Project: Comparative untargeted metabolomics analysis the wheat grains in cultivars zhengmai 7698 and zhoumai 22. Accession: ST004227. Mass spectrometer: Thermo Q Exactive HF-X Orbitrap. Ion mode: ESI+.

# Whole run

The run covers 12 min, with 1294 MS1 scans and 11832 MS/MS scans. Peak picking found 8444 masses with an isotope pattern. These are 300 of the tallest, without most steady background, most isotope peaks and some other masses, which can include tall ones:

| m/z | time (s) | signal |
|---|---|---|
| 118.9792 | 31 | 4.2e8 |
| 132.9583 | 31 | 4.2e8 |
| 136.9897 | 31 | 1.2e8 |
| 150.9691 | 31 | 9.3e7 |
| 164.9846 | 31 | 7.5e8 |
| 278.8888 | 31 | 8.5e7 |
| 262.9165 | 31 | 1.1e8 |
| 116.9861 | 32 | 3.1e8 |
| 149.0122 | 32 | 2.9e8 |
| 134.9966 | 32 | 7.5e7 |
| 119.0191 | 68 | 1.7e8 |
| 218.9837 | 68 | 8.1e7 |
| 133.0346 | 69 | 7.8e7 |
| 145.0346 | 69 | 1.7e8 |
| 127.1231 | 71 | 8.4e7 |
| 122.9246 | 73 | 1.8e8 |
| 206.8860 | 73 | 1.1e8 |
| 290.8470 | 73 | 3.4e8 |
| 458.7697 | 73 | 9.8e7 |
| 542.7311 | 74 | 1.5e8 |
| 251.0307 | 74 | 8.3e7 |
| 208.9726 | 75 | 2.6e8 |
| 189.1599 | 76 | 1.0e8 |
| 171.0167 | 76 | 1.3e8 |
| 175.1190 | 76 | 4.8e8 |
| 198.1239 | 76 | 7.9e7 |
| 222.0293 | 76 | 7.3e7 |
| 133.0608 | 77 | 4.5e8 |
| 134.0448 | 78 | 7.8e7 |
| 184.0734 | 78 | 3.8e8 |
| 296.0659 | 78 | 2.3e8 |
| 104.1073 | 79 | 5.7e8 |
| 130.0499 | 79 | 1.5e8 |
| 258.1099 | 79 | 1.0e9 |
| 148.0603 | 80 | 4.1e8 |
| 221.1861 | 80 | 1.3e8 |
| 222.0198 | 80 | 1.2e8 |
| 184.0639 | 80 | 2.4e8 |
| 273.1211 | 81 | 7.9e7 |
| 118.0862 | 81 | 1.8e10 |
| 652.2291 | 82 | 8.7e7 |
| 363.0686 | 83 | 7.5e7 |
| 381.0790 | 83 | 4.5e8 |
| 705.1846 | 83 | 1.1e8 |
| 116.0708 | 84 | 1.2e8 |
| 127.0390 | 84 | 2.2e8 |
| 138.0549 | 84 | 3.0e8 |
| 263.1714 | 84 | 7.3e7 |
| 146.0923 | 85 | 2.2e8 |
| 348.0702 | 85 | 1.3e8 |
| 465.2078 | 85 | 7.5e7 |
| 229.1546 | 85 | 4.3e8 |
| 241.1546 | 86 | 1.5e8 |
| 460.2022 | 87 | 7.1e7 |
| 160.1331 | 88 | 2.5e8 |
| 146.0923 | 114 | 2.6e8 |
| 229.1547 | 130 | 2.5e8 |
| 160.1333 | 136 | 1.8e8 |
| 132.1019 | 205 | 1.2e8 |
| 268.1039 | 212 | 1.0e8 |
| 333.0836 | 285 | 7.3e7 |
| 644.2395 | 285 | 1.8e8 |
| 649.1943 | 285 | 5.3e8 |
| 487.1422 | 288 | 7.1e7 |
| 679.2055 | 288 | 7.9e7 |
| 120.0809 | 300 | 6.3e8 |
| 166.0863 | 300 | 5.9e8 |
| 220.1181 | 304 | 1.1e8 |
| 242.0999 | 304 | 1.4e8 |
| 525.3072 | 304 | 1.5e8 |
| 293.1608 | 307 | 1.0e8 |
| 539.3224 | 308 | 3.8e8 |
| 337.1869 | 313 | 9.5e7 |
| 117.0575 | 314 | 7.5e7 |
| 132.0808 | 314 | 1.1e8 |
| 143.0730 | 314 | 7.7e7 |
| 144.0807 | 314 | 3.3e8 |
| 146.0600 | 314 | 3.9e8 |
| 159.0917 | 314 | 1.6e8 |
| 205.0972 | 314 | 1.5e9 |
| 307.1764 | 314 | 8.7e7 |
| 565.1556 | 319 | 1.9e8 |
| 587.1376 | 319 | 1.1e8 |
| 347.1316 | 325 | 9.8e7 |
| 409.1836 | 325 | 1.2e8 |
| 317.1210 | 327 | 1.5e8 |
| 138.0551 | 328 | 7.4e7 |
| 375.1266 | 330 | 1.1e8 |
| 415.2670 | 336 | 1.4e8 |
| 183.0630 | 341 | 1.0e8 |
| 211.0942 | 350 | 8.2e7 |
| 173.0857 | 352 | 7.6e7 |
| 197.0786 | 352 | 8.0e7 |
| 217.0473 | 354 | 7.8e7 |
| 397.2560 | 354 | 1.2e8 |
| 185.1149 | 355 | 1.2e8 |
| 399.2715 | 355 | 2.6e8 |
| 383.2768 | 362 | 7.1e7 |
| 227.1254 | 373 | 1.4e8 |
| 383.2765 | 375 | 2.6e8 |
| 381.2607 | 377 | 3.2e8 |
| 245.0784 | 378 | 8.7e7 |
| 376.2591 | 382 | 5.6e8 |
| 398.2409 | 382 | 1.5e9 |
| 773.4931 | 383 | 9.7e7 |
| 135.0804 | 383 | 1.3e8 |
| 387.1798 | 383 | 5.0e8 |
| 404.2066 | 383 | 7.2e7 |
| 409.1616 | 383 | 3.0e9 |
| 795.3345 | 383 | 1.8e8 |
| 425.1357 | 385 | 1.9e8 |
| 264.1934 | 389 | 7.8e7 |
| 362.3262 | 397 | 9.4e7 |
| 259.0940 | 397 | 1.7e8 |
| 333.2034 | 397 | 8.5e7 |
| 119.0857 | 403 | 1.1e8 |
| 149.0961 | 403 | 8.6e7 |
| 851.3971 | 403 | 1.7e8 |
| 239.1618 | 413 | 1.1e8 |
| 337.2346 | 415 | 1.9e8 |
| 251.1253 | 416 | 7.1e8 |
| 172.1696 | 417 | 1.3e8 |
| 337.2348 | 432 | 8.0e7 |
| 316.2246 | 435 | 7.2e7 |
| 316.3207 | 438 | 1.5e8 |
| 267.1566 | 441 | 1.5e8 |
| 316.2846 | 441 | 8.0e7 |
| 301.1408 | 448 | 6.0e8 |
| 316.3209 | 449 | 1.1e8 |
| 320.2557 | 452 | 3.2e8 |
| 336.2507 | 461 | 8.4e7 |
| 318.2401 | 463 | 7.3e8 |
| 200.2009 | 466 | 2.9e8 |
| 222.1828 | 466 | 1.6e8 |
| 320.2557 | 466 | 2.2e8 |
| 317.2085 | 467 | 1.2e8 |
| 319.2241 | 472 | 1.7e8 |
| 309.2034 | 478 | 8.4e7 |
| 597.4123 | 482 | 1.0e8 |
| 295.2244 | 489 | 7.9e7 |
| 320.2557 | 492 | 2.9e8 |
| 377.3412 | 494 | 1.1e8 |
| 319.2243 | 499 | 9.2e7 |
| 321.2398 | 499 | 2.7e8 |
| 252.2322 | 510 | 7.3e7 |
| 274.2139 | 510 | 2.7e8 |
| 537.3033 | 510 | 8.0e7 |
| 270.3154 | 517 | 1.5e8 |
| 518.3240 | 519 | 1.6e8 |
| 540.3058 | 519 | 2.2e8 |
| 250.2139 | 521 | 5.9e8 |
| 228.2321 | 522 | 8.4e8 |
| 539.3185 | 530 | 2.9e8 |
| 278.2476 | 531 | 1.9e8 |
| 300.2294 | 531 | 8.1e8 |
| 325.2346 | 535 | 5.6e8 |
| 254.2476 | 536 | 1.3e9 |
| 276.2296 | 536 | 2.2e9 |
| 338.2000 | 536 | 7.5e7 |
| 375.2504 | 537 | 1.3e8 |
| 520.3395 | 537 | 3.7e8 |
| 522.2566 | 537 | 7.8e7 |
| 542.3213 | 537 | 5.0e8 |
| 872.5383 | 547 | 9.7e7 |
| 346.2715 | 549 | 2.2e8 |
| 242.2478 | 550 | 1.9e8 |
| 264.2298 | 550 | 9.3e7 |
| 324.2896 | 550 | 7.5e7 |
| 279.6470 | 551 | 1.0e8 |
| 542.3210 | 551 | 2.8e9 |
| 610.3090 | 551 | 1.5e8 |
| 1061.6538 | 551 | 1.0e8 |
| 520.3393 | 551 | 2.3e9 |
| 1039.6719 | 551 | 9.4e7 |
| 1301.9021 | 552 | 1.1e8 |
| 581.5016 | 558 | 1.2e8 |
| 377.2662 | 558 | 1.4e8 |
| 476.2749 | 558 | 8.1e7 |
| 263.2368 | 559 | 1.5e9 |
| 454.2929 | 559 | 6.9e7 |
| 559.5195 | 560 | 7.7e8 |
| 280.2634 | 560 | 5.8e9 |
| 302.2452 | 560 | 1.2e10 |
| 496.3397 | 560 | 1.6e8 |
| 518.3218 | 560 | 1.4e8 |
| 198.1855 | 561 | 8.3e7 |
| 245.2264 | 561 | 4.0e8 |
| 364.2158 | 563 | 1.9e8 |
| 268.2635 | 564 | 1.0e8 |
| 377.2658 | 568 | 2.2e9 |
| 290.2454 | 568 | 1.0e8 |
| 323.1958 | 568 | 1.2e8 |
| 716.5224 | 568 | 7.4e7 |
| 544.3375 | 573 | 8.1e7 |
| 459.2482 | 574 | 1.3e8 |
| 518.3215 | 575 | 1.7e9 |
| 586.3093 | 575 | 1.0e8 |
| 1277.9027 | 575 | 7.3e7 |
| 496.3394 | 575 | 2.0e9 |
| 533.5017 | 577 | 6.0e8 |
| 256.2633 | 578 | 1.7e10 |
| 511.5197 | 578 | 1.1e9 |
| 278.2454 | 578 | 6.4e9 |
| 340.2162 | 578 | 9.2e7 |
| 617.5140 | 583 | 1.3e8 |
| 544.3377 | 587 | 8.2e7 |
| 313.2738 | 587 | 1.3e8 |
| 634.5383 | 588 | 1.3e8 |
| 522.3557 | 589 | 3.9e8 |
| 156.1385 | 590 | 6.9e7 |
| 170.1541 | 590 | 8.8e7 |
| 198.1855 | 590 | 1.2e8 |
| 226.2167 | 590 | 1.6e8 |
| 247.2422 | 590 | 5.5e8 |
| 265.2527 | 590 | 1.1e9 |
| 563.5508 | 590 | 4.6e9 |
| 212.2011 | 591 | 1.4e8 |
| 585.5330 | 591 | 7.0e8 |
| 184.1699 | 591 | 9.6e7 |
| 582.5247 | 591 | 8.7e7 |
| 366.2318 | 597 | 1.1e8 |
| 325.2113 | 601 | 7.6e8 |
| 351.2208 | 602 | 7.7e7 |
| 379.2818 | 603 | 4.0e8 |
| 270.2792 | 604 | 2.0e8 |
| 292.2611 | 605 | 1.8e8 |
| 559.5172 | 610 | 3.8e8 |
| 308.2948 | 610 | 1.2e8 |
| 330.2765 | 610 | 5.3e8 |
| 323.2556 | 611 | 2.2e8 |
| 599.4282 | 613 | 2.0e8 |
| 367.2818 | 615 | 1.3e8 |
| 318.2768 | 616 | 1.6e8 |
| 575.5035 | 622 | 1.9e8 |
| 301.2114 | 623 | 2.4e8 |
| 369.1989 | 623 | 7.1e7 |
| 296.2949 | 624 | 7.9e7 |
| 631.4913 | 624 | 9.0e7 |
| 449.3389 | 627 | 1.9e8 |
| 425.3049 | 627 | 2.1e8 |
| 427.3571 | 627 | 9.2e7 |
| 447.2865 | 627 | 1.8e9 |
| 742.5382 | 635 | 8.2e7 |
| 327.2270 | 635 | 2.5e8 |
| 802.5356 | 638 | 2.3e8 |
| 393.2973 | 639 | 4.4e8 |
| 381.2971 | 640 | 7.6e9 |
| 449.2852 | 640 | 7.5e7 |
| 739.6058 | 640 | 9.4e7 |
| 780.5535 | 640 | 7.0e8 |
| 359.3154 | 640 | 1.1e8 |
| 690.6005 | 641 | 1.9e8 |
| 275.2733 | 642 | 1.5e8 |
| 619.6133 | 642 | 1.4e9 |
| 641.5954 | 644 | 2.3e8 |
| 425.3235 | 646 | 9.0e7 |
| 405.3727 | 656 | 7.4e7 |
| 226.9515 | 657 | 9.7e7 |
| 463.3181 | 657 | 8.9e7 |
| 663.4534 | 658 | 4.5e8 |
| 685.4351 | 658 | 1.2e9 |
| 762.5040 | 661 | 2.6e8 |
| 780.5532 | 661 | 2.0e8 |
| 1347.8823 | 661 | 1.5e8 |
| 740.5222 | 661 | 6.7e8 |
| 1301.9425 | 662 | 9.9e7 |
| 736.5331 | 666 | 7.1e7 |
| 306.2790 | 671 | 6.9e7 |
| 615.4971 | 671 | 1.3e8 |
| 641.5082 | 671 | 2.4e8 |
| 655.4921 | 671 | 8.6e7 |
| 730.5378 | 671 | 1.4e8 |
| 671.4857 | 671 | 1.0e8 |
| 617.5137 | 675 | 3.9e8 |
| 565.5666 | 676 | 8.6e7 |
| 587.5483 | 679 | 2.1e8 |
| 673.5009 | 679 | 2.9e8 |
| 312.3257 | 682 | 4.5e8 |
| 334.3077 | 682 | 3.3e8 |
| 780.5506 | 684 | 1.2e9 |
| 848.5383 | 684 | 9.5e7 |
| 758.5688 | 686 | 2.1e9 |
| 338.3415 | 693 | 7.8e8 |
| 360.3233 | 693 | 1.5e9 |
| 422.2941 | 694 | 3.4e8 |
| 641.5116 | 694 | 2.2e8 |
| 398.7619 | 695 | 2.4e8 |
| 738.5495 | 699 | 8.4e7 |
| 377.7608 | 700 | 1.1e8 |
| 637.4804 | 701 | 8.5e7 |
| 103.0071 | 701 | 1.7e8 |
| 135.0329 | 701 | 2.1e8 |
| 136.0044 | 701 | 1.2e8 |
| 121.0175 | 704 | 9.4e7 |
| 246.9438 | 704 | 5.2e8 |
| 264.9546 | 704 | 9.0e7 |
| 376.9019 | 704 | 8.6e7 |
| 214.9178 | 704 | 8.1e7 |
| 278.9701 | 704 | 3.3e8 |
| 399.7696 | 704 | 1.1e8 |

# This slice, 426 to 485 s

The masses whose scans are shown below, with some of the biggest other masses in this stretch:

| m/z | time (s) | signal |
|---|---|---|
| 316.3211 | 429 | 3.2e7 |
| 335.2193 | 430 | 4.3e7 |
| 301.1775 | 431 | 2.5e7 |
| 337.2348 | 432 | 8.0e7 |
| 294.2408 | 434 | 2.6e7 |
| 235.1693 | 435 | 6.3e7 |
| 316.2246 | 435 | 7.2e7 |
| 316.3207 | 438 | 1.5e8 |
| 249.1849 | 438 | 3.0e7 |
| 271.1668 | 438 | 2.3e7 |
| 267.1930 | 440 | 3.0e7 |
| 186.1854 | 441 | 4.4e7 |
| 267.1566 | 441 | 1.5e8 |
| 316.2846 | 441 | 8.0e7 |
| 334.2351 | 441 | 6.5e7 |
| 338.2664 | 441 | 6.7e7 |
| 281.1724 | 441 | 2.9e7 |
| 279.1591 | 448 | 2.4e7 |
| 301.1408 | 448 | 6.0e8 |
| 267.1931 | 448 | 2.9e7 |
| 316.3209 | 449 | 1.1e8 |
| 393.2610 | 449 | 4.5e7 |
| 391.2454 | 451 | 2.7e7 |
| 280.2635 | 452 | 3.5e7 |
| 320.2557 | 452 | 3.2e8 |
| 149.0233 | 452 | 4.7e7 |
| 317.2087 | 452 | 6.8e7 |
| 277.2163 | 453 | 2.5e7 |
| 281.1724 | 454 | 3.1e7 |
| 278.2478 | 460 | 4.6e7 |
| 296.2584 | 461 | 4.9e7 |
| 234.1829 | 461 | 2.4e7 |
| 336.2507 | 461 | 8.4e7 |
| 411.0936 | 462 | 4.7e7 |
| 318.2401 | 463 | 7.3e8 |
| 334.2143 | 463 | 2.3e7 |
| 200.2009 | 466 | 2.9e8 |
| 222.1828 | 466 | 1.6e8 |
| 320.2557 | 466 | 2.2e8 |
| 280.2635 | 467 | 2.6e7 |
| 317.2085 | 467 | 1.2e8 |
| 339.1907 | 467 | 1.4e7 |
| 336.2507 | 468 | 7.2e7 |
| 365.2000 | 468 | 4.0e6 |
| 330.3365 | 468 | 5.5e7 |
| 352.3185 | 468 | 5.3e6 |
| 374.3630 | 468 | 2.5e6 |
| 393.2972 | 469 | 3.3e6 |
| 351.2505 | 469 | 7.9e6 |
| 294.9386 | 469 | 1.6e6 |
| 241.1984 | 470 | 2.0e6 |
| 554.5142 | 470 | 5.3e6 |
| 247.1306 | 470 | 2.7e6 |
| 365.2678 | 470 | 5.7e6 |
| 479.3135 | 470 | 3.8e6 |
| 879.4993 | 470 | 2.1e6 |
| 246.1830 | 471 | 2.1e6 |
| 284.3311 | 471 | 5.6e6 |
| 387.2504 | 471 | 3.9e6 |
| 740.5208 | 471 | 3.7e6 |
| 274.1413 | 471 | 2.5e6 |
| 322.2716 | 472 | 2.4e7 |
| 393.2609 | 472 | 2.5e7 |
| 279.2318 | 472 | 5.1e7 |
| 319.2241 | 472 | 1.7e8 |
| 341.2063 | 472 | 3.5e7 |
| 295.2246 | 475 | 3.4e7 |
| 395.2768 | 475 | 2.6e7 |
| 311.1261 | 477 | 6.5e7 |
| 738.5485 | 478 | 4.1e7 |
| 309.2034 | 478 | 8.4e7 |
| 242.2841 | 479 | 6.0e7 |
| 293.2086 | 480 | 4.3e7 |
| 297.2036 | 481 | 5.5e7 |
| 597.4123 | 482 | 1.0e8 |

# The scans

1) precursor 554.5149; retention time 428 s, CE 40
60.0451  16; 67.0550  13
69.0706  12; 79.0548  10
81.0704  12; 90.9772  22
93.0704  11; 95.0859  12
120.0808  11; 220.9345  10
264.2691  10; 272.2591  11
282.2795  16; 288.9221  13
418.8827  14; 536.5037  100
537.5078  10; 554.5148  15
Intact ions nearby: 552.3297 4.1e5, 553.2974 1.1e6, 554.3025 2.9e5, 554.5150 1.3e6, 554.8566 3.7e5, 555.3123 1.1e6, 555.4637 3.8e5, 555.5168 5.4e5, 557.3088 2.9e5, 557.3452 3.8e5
Probably Cer 34:1;O3, C34H67NO4, as [M+H]+.
Peaks: m/z 60.0451 C2H6NO+; m/z 67.0550 C5H7+; m/z 69.0706 C5H9+; m/z 79.0548 C6H7+; m/z 81.0704 C6H9+; m/z 93.0704 C7H9+; m/z 95.0859 C7H11+; m/z 120.0808 C8H10N+; m/z 264.2691 C18H34N+; m/z 272.2591 C16H34NO2+; m/z 282.2795 C18H36NO+; m/z 536.5037 C34H66NO3+ (loss of H2O); m/z 554.5148 C34H68NO4+ (precursor)

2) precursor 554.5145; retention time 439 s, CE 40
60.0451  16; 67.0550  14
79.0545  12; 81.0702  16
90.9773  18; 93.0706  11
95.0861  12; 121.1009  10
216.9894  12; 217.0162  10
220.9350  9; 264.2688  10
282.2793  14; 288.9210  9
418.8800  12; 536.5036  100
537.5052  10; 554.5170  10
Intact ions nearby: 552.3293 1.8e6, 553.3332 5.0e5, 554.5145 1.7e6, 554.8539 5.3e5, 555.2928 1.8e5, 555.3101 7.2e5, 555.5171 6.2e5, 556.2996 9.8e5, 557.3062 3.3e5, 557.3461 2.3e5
Probably Cer 34:1;O3, C34H67NO4, as [M+H]+.
Peaks: m/z 60.0451 C2H6NO+; m/z 67.0550 C5H7+; m/z 79.0545 C6H7+; m/z 81.0702 C6H9+; m/z 93.0706 C7H9+; m/z 95.0861 C7H11+; m/z 121.1009 C9H13+; m/z 264.2688 C18H34N+; m/z 282.2793 C18H36NO+; m/z 536.5036 C34H66NO3+ (loss of H2O); m/z 554.5170 C34H68NO4+ (precursor)

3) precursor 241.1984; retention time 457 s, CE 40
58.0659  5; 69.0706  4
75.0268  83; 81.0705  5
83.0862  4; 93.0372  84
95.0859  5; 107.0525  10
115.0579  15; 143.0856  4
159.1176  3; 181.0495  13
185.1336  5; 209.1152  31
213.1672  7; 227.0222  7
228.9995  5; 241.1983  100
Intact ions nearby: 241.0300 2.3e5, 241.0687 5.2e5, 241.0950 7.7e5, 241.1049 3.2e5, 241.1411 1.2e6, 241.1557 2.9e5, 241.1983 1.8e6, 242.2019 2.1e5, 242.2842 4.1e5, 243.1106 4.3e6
Low-mass fragments fit 95.0859 C7H11+, 81.0705 C6H9+. No confident formula. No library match. The spectrum may be mixed.

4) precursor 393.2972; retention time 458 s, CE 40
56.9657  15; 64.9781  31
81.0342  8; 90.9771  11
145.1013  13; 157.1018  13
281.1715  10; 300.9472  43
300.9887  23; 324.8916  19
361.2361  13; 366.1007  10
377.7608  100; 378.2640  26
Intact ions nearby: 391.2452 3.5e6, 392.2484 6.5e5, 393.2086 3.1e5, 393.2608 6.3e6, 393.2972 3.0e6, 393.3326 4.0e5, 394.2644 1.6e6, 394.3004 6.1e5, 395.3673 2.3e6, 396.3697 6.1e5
Low-mass fragments fit 157.1018 C12H13+, 145.1013 C11H13+, 81.0342 C5H5O+. No confident formula. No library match. The spectrum may be mixed.

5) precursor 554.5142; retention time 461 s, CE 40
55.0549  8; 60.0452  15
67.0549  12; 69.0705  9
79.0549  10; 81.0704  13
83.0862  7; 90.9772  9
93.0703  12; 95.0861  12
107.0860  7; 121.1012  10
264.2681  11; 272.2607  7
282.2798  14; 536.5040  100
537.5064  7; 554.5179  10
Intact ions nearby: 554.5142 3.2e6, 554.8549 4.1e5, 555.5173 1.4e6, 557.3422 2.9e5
The ion is C34H68NO4+.
Peaks: m/z 55.0549 C4H7+; m/z 60.0452 C2H6NO+; m/z 67.0549 C5H7+; m/z 69.0705 C5H9+; m/z 79.0549 C6H7+; m/z 81.0704 C6H9+; m/z 83.0862 C6H11+; m/z 93.0703 C7H9+; m/z 95.0861 C7H11+; m/z 107.0860 C8H11+; m/z 121.1012 C9H13+; m/z 282.2798 C18H36NO+; m/z 536.5040 C34H66NO3+ (loss of H2O); m/z 554.5179 C34H68NO4+ (precursor)

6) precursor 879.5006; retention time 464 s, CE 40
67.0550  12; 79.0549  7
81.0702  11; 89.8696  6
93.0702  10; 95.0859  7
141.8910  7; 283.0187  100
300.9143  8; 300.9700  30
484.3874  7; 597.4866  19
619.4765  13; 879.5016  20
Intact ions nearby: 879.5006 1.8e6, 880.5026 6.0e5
Likely formula C45H77O13P ([M+Na]+, ion C45H77NaO13P+). Class: Glycerophospholipids.
Peaks: m/z 67.0550 C5H7+; m/z 79.0549 C6H7+; m/z 81.0702 C6H9+; m/z 93.0702 C7H9+; m/z 95.0859 C7H11+; m/z 283.0187 C6H13NaO9P+; m/z 619.4765 C41H63O4+; m/z 879.5016 C45H77NaO13P+ (precursor)

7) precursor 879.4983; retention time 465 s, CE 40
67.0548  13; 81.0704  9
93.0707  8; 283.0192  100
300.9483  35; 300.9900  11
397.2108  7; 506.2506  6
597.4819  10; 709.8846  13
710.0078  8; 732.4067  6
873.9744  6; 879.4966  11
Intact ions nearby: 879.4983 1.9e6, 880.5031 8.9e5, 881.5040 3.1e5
Tentatively the lipid PI 36:5 (C45H77O13P, [M+Na]+).
Peaks: m/z 67.0548 C5H7+; m/z 81.0704 C6H9+; m/z 93.0707 C7H9+; m/z 283.0192 C6H13NaO9P+; m/z 879.4966 C45H77NaO13P+ (precursor)

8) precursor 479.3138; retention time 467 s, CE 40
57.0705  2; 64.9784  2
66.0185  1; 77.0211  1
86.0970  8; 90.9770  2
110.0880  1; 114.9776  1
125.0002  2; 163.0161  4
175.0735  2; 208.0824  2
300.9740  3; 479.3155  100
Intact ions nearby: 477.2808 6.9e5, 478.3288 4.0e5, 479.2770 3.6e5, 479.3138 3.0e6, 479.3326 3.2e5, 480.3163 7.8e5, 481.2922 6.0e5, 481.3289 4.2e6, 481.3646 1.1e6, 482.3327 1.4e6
Low-mass fragments fit 86.0970 C5H12N+, 57.0705 C4H9+. Possible markers: 86.0970 (leucine or isoleucine immonium). No confident formula. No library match.

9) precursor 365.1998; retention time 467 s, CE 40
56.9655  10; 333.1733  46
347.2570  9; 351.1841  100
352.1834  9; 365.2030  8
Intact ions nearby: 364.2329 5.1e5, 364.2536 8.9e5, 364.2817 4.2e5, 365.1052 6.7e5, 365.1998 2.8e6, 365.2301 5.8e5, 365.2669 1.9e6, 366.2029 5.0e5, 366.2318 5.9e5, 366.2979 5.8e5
Mass differences fit CH4O to 333.1733. Formula candidates: C17H33O6S+, score 0.10. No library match. The spectrum may be mixed.

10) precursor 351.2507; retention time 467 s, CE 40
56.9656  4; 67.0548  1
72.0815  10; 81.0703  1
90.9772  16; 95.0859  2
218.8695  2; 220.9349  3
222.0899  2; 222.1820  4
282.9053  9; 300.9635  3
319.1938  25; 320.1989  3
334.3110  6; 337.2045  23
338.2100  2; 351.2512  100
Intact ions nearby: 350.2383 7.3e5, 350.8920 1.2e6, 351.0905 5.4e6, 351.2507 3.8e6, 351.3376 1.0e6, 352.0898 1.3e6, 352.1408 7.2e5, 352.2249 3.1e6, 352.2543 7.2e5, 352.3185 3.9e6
The ion is C19H36NaO4+. Another ion of the same compound would help confirm this. The spectrum may be mixed.

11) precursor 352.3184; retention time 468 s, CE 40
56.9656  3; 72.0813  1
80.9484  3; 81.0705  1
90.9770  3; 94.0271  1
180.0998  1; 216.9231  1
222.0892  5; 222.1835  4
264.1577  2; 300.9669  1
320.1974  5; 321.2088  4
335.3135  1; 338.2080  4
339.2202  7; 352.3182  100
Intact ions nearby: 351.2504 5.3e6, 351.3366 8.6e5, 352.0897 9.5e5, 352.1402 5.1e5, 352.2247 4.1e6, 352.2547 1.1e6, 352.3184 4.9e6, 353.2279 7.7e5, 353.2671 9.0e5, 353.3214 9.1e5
The ion is C20H43NNaO2+. Another ion of the same compound would help confirm this. The spectrum may be mixed.

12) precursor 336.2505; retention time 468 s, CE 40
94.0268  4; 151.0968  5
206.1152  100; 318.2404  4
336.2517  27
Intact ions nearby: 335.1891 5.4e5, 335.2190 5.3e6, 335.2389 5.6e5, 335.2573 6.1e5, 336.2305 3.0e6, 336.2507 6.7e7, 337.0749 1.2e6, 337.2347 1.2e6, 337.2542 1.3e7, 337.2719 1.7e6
Best ion formula, uncertain: C18H35NNaO3+. Another ion of the same compound would help confirm this.
Peaks: m/z 94.0268 C3H5NNaO+; m/z 206.1152 C10H17NNaO2+; m/z 318.2404 C18H33NNaO2+ (loss of H2O); m/z 336.2517 C18H35NNaO3+ (precursor)

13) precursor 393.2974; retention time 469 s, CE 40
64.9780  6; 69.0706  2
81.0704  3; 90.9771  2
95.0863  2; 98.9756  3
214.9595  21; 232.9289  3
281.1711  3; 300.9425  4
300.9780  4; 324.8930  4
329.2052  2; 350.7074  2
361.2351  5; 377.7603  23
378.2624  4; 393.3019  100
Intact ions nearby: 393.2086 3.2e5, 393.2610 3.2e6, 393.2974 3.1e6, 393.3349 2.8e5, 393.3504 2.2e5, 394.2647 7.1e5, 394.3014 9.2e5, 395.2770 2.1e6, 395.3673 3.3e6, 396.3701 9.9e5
Low-mass fragments fit 95.0863 C7H11+, 81.0704 C6H9+, 69.0706 C5H9+. No confident formula. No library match. The spectrum may be mixed.

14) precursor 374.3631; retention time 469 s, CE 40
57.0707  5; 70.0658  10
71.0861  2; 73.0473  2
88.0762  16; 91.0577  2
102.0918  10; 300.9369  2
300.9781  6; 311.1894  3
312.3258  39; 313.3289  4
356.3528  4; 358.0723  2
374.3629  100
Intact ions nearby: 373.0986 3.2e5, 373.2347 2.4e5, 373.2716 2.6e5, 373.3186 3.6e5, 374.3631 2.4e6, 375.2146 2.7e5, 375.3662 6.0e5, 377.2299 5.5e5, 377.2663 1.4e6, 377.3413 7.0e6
[M+H]+ of C22H47NO3; a weak lead is 2-[hexadecyl-[2-(2-hydroxyethoxy)ethyl]amino]ethanol, CCCCCCCCCCCCCCCCN(CCO)CCOCCO or something close to it.
Peaks: m/z 57.0707 C4H9+; m/z 70.0658 C4H8N+; m/z 71.0861 C5H11+; m/z 88.0762 C4H10NO+; m/z 102.0918 C5H12NO+; m/z 312.3258 C20H42NO+ (loss of C2H6O2); m/z 356.3528 C22H46NO2+ (loss of H2O); m/z 374.3629 C22H48NO3+ (precursor)

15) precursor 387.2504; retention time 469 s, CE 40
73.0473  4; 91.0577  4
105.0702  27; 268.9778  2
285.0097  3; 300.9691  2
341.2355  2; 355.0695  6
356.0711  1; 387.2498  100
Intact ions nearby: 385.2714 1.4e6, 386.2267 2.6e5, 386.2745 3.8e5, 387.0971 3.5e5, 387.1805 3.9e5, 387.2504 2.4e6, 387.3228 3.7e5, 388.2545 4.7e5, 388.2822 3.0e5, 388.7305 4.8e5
The ion is C22H36NaO4+. Another ion of the same compound would help confirm this.
Peaks: m/z 105.0702 C8H9+; m/z 387.2498 C22H36NaO4+ (precursor)

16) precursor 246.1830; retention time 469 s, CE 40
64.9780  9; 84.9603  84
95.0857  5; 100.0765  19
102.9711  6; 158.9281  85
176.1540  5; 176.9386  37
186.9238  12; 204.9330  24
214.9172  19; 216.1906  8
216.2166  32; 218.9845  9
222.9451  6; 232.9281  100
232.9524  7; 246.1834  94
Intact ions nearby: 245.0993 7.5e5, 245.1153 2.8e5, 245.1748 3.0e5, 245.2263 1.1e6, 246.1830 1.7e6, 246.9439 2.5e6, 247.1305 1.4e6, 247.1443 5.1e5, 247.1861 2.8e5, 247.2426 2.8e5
Likely inorganic or metal-containing ion.

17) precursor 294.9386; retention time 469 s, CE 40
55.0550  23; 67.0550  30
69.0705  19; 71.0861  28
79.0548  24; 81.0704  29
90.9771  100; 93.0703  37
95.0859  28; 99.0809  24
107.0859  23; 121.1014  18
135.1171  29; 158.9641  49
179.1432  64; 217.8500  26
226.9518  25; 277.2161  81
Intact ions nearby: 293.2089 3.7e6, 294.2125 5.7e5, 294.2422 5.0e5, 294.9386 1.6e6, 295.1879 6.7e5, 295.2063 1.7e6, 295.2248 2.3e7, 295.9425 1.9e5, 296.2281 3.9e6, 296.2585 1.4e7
Likely salt cluster ion. This scan alone may not settle the call. The spectrum may be mixed.

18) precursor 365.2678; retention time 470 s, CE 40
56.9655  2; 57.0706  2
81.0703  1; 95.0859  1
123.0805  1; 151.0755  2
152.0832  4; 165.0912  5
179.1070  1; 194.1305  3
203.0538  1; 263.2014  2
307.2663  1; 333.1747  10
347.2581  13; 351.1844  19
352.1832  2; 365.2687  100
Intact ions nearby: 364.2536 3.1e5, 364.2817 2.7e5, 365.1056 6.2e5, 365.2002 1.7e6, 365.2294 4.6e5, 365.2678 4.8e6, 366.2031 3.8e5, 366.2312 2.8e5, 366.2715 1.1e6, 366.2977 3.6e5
Best ion formula, uncertain: C22H37O4+. The call may need more than this one scan.

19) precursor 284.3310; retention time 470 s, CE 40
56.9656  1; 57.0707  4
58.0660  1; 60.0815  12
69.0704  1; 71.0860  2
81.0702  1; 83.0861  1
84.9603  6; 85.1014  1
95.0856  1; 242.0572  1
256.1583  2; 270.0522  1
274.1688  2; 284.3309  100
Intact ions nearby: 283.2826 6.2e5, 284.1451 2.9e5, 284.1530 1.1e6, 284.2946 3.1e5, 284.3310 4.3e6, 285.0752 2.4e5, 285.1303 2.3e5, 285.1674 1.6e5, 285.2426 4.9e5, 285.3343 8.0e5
The ion is C19H42N+.
Peaks: m/z 57.0707 C4H9+; m/z 58.0660 C3H8N+; m/z 60.0815 C3H10N+; m/z 69.0704 C5H9+; m/z 71.0860 C5H11+; m/z 83.0861 C6H11+; m/z 85.1014 C6H13+; m/z 284.3309 C19H42N+ (precursor)

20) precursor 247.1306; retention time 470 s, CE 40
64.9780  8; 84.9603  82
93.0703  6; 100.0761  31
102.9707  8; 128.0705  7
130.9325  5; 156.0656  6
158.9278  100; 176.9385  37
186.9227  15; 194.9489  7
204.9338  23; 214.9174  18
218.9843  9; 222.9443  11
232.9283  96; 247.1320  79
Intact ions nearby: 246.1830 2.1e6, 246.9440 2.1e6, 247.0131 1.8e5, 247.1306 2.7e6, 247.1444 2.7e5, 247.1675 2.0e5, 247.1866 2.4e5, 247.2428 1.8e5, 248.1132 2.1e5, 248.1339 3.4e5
Low-mass fragments fit 100.0761 C5H10NO+, 93.0703 C7H9+. No confident formula. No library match. The spectrum may be mixed.

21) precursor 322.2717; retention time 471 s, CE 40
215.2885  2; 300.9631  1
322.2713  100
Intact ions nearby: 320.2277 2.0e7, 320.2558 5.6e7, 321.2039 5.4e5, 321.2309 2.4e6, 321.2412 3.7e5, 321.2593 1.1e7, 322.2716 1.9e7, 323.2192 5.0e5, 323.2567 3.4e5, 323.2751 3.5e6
The ion is C18H37NNaO2+. Another ion of the same compound would help confirm this.

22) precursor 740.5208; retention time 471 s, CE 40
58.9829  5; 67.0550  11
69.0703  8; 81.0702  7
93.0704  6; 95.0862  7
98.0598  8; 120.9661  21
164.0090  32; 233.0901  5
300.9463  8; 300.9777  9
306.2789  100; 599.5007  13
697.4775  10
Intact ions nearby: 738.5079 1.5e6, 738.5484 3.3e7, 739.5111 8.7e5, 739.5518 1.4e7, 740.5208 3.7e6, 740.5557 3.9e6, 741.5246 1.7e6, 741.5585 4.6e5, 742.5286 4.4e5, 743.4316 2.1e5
Likely formula C39H76NO8P ([M+Na]+, ion C39H76NNaO8P+). Class: Glycerophospholipids. This scan alone may not settle the call. The spectrum may be mixed.
Peaks: m/z 67.0550 C5H7+; m/z 69.0703 C5H9+; m/z 81.0702 C6H9+; m/z 93.0704 C7H9+; m/z 95.0862 C7H11+; m/z 98.0598 C5H8NO+; m/z 164.0090 C2H8NNaO4P+; m/z 599.5007 C37H68NaO4+; m/z 697.4775 C37H71NaO8P+ (loss of C2H5N)

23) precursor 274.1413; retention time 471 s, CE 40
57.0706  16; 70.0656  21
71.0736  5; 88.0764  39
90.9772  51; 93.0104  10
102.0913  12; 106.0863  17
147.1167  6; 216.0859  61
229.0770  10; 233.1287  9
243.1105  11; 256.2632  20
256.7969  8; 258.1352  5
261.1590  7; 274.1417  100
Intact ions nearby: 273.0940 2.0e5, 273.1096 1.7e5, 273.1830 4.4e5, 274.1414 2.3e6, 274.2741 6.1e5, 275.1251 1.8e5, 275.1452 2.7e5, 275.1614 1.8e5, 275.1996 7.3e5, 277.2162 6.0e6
Low-mass fragments fit 147.1167 C11H15+, 106.0863 C4H12NO2+, 88.0764 C4H10NO+, 70.0656 C4H8N+, 57.0706 C4H9+. Possible markers: 70.0656 (proline immonium). No confident formula. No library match.

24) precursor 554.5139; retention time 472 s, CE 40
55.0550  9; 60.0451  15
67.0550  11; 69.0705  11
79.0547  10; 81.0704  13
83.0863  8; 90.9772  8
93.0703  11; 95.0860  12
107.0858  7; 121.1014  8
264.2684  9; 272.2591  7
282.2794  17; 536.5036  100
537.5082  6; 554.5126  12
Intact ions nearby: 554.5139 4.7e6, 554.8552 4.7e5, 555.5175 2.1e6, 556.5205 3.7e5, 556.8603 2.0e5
The ion is C34H68NO4+.
Peaks: m/z 55.0550 C4H7+; m/z 60.0451 C2H6NO+; m/z 67.0550 C5H7+; m/z 69.0705 C5H9+; m/z 79.0547 C6H7+; m/z 81.0704 C6H9+; m/z 83.0863 C6H11+; m/z 93.0703 C7H9+; m/z 95.0860 C7H11+; m/z 107.0858 C8H11+; m/z 121.1014 C9H13+; m/z 264.2684 C18H34N+; m/z 272.2591 C16H34NO2+; m/z 282.2794 C18H36NO+; m/z 536.5036 C34H66NO3+ (loss of H2O); m/z 554.5126 C34H68NO4+ (precursor)

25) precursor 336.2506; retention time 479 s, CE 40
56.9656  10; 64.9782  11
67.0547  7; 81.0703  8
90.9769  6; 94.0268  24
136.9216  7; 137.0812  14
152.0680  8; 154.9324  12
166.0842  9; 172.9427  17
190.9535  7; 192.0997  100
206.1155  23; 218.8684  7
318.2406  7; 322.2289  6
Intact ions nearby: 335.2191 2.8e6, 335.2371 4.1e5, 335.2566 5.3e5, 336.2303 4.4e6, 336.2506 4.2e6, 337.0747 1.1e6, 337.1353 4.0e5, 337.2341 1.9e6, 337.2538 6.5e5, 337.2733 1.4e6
Low-mass fragments fit 81.0703 C6H9+, 67.0547 C5H7+. Formula candidates: C18H35NNaO3+, score 0.08. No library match. The spectrum may be mixed.

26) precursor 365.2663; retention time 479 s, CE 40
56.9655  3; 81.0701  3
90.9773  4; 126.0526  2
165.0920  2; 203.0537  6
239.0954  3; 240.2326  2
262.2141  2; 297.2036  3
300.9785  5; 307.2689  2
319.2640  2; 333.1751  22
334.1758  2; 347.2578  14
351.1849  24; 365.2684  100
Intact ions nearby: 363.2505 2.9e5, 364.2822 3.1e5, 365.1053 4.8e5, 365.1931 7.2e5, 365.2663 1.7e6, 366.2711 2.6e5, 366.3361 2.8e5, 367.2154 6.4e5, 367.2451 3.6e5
Mass differences fit H2O to 347.2578, C5H8 to 297.2036. Low-mass fragments fit 165.0920 C10H13O2+, 81.0701 C6H9+. No confident formula. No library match.

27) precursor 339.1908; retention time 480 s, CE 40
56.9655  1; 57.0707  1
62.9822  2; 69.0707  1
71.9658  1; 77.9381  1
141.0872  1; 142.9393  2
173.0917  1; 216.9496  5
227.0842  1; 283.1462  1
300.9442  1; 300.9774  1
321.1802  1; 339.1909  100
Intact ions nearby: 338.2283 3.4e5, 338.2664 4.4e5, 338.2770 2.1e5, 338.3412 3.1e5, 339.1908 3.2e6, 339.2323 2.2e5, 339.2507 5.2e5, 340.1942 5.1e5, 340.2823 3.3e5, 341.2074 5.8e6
Mass differences fit H2O to 321.1802. Low-mass fragments fit 69.0707 C5H9+, 57.0707 C4H9+. No confident formula. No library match.

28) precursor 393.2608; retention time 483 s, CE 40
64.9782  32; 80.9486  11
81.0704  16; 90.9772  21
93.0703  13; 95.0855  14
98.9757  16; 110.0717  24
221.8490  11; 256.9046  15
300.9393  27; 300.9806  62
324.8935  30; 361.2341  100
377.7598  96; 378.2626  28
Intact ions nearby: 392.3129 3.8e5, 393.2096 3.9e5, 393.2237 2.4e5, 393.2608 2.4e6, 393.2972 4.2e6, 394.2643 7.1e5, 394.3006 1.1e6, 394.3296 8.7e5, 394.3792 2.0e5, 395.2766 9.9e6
Low-mass fragments fit 110.0717 C5H8N3+, 95.0855 C7H11+, 93.0703 C7H9+, 81.0704 C6H9+. Possible markers: 110.0717 (histidine immonium). No confident formula. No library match. The spectrum may be mixed.

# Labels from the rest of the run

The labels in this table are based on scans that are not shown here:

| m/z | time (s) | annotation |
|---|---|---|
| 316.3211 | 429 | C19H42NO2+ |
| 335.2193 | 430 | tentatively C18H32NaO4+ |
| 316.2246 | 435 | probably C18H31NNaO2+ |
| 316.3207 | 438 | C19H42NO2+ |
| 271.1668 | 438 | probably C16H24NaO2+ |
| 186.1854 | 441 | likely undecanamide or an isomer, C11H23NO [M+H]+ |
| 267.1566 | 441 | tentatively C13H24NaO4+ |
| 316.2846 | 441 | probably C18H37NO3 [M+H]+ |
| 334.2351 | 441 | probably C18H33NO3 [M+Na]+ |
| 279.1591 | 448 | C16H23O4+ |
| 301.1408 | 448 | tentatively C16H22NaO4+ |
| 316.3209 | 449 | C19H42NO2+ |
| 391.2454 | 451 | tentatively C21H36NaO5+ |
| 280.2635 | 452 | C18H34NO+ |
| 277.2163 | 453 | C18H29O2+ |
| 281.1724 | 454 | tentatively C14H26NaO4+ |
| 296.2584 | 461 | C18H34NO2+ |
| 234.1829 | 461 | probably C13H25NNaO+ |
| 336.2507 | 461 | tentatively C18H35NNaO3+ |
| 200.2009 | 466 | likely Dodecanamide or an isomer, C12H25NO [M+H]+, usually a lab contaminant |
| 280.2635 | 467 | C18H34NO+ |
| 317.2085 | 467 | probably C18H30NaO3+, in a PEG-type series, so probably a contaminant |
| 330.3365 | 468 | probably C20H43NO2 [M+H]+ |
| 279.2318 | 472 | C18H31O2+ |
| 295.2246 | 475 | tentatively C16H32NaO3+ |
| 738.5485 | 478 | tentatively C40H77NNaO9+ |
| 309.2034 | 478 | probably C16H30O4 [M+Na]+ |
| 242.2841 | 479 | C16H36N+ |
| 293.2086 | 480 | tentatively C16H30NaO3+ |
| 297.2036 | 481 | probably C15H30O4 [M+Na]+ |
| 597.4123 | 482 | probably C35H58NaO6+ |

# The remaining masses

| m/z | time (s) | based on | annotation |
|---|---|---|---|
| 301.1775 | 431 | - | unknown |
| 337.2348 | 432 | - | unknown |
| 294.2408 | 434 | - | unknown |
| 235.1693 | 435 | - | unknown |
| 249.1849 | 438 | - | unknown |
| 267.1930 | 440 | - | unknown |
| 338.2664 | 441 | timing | probably [M+Na]+ of the molecule that gives 316.2846 (C18H37NO3) |
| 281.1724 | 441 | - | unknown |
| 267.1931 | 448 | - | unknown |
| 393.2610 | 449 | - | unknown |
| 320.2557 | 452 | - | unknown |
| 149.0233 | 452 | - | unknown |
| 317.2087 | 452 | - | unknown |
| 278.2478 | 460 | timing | probably [M+H-H2O]+ of the molecule that gives 296.2584 (C18H33NO2) |
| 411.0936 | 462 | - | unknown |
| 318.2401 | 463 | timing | probably [M+Na]+ of the molecule that gives 296.2584 (C18H33NO2) |
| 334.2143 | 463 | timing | probably [M+K]+ of the molecule that gives 296.2584 (C18H33NO2) |
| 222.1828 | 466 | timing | probably [M+Na]+ of the molecule that gives 200.2009 (likely Dodecanamide or an isomer), usually a lab contaminant |
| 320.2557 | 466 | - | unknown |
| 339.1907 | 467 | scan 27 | unknown |
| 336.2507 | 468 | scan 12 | tentatively C18H35NNaO3+ |
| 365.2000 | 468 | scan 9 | unknown |
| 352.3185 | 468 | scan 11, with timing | probably [M+Na]+ of the molecule that gives 330.3365 (C20H43NO2) |
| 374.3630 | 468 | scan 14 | tentatively 2-[hexadecyl-[2-(2-hydroxyethoxy)ethyl]amino]ethanol or an isomer, C22H47NO3 [M+H]+, usually a lab contaminant |
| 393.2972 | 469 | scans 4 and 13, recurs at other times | unknown (perhaps background, or a peak's tail) |
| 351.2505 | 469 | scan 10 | probably C19H36NaO4+ (the spectrum may be mixed) |
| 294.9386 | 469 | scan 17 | probably a salt cluster ion |
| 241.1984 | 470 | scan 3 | unknown |
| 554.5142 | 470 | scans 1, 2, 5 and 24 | likely Cer 34:1;O3, C34H67NO4 [M+H]+ |
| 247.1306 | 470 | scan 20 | unknown |
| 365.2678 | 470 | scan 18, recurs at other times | tentatively C22H37O4+ (perhaps background, or a peak's tail) |
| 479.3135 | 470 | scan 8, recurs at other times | unknown (perhaps background, or a peak's tail) |
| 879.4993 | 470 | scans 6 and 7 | tentatively PI 36:5, C45H77O13P [M+Na]+ |
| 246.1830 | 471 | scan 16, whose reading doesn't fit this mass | unknown |
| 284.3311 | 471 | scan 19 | C19H42N+ |
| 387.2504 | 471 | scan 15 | probably C22H36NaO4+ |
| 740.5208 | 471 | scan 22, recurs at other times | probably C39H76NO8P [M+Na]+ (the spectrum may be mixed) (perhaps background, or a peak's tail) |
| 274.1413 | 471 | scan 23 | unknown |
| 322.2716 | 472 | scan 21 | probably C18H37NNaO2+ |
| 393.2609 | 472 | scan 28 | unknown |
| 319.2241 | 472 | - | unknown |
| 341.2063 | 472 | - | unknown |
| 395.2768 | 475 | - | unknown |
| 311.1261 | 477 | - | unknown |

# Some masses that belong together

- At 441 s, 2 masses probably come from one molecule, C18H37NO3: 316.2846 [M+H]+ and 338.2664 [M+Na]+.
- At 461 s, 4 masses probably come from one molecule, C18H33NO2: 296.2584 [M+H]+, 318.2401 [M+Na]+, 334.2143 [M+K]+ and 278.2478 [M+H-H2O]+.
- At 466 s, 2 masses probably come from one molecule, likely Dodecanamide or an isomer (C12H25NO), usually a lab contaminant: 200.2009 [M+H]+ and 222.1828 [M+Na]+.
- At 468 s, 2 masses probably come from one molecule, C20H43NO2: 330.3365 [M+H]+ and 352.3185 [M+Na]+.